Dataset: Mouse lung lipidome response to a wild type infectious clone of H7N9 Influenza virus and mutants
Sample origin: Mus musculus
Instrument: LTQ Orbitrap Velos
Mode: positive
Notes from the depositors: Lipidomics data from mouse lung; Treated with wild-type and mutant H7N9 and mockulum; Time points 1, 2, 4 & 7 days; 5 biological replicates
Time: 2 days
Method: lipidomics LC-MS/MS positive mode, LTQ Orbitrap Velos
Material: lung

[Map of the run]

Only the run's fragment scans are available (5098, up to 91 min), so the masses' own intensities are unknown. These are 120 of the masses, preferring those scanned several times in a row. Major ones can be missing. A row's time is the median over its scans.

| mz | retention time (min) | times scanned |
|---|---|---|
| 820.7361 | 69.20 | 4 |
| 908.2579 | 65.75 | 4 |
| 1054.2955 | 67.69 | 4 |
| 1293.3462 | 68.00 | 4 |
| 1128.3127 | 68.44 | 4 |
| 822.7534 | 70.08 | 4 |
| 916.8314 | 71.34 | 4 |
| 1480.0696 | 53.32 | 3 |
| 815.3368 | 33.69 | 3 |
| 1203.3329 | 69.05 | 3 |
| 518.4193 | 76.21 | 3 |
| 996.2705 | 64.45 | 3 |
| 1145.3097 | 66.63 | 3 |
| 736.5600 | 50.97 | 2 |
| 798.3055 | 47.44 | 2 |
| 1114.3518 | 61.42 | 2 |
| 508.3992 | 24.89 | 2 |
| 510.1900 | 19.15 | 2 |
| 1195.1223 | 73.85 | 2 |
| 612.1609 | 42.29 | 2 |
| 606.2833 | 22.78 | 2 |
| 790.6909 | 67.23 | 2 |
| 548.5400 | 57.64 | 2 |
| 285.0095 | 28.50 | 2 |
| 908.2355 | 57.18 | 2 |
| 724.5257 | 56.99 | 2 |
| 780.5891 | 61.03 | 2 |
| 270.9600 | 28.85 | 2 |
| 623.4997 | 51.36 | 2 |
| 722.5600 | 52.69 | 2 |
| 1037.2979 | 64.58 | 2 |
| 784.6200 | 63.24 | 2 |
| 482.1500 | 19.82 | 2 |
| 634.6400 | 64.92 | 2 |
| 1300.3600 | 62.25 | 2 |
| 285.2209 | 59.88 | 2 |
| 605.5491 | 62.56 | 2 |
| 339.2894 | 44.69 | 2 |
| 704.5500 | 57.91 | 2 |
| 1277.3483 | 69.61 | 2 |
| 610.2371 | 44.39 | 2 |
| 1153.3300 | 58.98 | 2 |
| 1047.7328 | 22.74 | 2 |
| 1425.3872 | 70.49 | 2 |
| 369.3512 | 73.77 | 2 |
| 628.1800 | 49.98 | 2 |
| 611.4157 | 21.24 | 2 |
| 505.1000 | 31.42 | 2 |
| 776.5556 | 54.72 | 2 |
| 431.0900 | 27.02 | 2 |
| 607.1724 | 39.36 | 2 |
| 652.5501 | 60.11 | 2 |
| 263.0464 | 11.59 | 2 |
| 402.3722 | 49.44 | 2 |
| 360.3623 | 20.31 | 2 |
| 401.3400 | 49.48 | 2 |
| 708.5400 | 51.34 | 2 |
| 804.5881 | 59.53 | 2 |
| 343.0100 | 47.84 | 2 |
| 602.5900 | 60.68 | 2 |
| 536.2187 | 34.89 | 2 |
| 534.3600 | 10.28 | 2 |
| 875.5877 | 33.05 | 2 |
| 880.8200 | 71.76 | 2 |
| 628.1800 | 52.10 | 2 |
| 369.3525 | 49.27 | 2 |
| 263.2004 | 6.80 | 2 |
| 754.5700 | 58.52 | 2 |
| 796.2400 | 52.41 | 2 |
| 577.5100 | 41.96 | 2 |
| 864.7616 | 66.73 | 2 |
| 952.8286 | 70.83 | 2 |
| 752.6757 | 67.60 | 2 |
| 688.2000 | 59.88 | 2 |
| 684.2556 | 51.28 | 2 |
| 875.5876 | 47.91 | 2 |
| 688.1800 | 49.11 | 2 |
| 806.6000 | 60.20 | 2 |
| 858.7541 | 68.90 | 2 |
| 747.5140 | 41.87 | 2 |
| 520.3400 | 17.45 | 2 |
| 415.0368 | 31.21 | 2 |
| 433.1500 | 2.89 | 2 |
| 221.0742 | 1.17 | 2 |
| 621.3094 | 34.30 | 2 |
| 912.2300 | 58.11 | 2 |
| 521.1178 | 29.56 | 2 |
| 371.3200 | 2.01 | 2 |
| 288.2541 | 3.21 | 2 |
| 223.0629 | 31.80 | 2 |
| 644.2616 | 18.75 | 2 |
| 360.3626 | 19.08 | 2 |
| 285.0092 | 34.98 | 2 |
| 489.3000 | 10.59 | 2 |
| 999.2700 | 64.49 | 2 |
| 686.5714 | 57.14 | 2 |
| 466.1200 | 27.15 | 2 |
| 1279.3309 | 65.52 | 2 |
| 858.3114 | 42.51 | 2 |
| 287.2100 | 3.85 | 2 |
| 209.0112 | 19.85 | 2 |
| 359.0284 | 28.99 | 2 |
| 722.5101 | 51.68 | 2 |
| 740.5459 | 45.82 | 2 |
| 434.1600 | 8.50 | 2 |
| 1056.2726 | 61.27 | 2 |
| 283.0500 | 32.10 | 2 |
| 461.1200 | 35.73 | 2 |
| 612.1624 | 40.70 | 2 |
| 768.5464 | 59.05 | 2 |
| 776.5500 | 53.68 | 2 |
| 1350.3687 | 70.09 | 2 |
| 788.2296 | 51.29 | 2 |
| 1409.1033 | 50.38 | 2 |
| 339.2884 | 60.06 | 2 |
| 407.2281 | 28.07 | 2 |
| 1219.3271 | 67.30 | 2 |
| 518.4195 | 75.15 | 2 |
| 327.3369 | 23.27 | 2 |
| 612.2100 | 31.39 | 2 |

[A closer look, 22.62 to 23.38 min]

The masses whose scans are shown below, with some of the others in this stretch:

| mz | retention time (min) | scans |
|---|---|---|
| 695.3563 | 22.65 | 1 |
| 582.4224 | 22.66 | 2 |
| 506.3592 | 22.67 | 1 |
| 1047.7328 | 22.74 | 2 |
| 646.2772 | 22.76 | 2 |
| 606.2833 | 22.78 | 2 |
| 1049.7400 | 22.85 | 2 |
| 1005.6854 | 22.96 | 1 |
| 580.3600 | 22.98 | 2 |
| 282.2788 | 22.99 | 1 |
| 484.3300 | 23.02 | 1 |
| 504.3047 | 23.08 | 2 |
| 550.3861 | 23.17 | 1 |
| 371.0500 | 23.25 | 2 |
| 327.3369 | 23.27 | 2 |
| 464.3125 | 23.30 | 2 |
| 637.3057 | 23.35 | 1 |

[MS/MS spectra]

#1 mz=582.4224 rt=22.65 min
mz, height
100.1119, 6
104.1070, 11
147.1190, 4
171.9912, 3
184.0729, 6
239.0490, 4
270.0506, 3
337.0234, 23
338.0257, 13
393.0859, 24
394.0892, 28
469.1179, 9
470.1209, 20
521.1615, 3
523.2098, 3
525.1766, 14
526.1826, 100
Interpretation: Small ions: 104.1070 C5H14NO+, 100.1119 C6H14N+. Formula: undetermined. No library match.

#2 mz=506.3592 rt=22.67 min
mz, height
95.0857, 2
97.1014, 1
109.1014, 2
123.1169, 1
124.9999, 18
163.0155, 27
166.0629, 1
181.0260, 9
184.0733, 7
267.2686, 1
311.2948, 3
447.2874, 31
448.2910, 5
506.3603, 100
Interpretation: C26H52NO6P, seen as [M+H]+: LPC O-18:2.
Annotated peaks: 506.3603 precursor | 447.2874 C23H44O6P+ | 184.0733 C5H15NO4P+ | 181.0260 C5H10O5P+ | 163.0155 C5H8O4P+ | 124.9999 C2H6O4P+

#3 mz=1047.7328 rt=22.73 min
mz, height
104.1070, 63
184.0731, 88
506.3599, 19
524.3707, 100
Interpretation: Ion formula C52H109N2O14P2+; adduct and structure open. Confidence 0.99. Likely class: Glycerophospholipids.
Annotated peaks: 506.3599 C26H53NO6P+ | 184.0731 C5H15NO4P+ | 104.1070 C5H14NO+

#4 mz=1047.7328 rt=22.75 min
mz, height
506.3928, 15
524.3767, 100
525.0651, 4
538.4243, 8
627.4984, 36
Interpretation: Ion formula C52H109N2O14P2+; adduct and structure open. A better scan would help confirm this. Some main peaks are unassigned, so the spectrum may be mixed.

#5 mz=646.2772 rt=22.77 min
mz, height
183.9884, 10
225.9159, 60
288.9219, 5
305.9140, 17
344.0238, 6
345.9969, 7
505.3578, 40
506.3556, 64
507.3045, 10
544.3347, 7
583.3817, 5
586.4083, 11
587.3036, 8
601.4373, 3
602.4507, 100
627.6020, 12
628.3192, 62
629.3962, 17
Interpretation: Best ion formula, uncertain: C32H44N3O9S+. A better scan would help confirm this. Some main peaks are unassigned, so the spectrum may be mixed.

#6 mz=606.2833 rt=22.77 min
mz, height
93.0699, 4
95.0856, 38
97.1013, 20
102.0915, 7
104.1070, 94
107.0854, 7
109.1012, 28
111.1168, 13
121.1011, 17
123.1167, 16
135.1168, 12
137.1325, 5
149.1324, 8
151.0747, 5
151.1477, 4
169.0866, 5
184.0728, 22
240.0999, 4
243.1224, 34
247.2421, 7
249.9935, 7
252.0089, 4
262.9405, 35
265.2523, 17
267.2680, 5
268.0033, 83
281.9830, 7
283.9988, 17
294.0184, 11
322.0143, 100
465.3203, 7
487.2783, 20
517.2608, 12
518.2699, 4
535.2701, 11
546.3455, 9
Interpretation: Small ions: 169.0866 C9H13O3+, 149.1324 C11H17+, 135.1168 C10H15+, 123.1167 C9H15+, 121.1011 C9H13+, 111.1168 C8H15+, 109.1012 C8H13+, 107.0854 C8H11+, 104.1070 C5H14NO+, 102.0915 C5H12NO+, 97.1013 C7H13+, 95.0856 C7H11+. Commonly read as 104.1070 (choline), though other structures fit. Formula: undetermined. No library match.

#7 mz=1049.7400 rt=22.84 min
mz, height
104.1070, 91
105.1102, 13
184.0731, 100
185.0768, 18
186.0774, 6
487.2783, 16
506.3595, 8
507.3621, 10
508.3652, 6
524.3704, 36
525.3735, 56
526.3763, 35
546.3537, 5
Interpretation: Ion formula C52H109N2O14P2+; adduct and structure open. The selected precursor is its M+2 isotope peak. Confidence 0.91.

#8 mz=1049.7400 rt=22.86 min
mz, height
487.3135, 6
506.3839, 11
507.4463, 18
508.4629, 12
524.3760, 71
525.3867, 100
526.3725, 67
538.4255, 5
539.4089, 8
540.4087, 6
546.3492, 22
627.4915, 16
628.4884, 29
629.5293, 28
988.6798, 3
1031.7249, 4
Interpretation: Ion formula C52H109N2O14P2+; adduct and structure open. The selected precursor is its M+2 isotope peak.

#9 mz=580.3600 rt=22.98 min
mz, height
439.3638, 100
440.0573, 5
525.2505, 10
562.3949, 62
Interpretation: Tentatively the lipid PE 23:1;O (C28H54NO9P, [M+H]+). A better scan would help confirm this. Confidence 0.70.

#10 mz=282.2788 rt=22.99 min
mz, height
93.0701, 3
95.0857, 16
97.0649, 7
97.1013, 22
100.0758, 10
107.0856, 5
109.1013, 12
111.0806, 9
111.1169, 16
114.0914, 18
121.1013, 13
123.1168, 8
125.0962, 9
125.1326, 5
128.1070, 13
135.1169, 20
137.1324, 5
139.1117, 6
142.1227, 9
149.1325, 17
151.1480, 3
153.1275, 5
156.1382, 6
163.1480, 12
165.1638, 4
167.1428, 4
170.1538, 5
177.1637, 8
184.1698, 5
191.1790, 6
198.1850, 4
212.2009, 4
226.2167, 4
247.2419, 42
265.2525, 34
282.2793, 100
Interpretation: FA 18:1 amide, C18H35NO, [M+H]+ (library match). (fatty acid amide).
Annotated peaks: 282.2793 precursor | 265.2525 C18H33O+ | 247.2419 C18H31+ | 226.2167 C14H28NO+ | 212.2009 C13H26NO+ | 198.1850 C12H24NO+ | 184.1698 C11H22NO+ | 170.1538 C10H20NO+ | 167.1428 C11H19O+ | 165.1638 C12H21+ | 156.1382 C9H18NO+ | 153.1275 C10H17O+ | 151.1480 C11H19+ | 149.1325 C11H17+ | 142.1227 C8H16NO+ | 139.1117 C9H15O+ | 137.1324 C10H17+ | 135.1169 C10H15+ | 128.1070 C7H14NO+ | 125.1326 C9H17+ | 125.0962 C8H13O+ | 123.1168 C9H15+ | 121.1013 C9H13+ | 114.0914 C6H12NO+ | 111.1169 C8H15+ | 111.0806 C7H11O+ | 109.1013 C8H13+ | 107.0856 C8H11+ | 100.0758 C5H10NO+ | 97.1013 C7H13+ | 97.0649 C6H9O+ | 95.0857 C7H11+ | 93.0701 C7H9+

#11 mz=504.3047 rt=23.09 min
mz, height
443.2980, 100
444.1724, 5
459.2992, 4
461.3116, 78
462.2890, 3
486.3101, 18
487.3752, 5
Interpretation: Ion formula C23H48NNaO7P+; adduct and structure open. A better scan would help confirm this.

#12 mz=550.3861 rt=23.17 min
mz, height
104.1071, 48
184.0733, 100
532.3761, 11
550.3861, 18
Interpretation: Level 3: LPC 20:1 | C28H56NO7P | [M+H]+.
Annotated peaks: 550.3861 precursor | 532.3761 C28H55NO6P+ | 184.0733 C5H15NO4P+ | 104.1071 C5H14NO+

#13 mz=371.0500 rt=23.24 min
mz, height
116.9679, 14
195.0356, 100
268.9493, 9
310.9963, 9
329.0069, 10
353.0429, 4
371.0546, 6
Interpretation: Tentative formulas, best first: C15H16O9P+ 0.33. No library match.

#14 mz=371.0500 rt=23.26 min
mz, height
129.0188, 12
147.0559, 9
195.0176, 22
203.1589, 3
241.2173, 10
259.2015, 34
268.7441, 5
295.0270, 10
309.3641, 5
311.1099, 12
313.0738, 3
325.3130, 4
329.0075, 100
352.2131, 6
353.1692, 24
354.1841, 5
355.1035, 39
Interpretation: Precursor loses C6H8O6 to 195.0176. Small ions: 129.0188 C5H5O4+. Formula: undetermined. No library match.

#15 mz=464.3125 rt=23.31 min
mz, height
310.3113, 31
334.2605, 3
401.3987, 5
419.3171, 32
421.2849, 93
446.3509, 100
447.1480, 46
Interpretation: Best ion formula, uncertain: C23H47NO6P+. Some main peaks are unassigned, so the spectrum may be mixed.

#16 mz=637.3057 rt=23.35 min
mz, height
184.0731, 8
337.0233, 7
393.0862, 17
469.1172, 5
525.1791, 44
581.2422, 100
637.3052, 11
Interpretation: Precursor loses C4H8 to 581.2422. Tentative formulas, best first: C29H49O15+ 0.86. The first would be C29H48O15 as [M+H]+. If C29H49O15+: assigned product ions: 581.2422 C25H41O15+, 525.1791 C21H33O15+, 469.1172 C17H25O15+, 393.0862 C11H21O15+. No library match.

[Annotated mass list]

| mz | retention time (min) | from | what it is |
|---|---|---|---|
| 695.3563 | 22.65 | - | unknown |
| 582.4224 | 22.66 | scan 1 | unknown |
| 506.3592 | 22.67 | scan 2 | putatively LPC O-18:2, C26H52NO6P [M+H]+ |
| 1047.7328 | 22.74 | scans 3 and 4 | C52H109N2O14P2+ |
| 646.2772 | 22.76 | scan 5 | tentatively C32H44N3O9S+ (the spectrum may be mixed) |
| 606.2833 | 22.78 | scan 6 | unknown |
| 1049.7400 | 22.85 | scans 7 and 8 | perhaps an isotope peak of C52H109N2O14P2+ |
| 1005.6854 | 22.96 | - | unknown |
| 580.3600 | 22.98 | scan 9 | tentatively PE 23:1;O, C28H54NO9P [M+H]+ |
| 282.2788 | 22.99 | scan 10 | putatively FA 18:1 amide, C18H35NO [M+H]+, usually a lab contaminant |
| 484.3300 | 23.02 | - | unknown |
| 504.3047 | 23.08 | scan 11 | probably C23H48NNaO7P+ |
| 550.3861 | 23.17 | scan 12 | LPC 20:1, C28H56NO7P [M+H]+ |
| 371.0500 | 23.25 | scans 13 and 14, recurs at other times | unknown (perhaps background, or a peak's tail) |
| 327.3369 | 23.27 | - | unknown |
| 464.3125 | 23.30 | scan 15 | tentatively C23H47NO6P+ (the spectrum may be mixed) |
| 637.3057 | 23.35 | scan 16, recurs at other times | unknown (perhaps background, or a peak's tail) |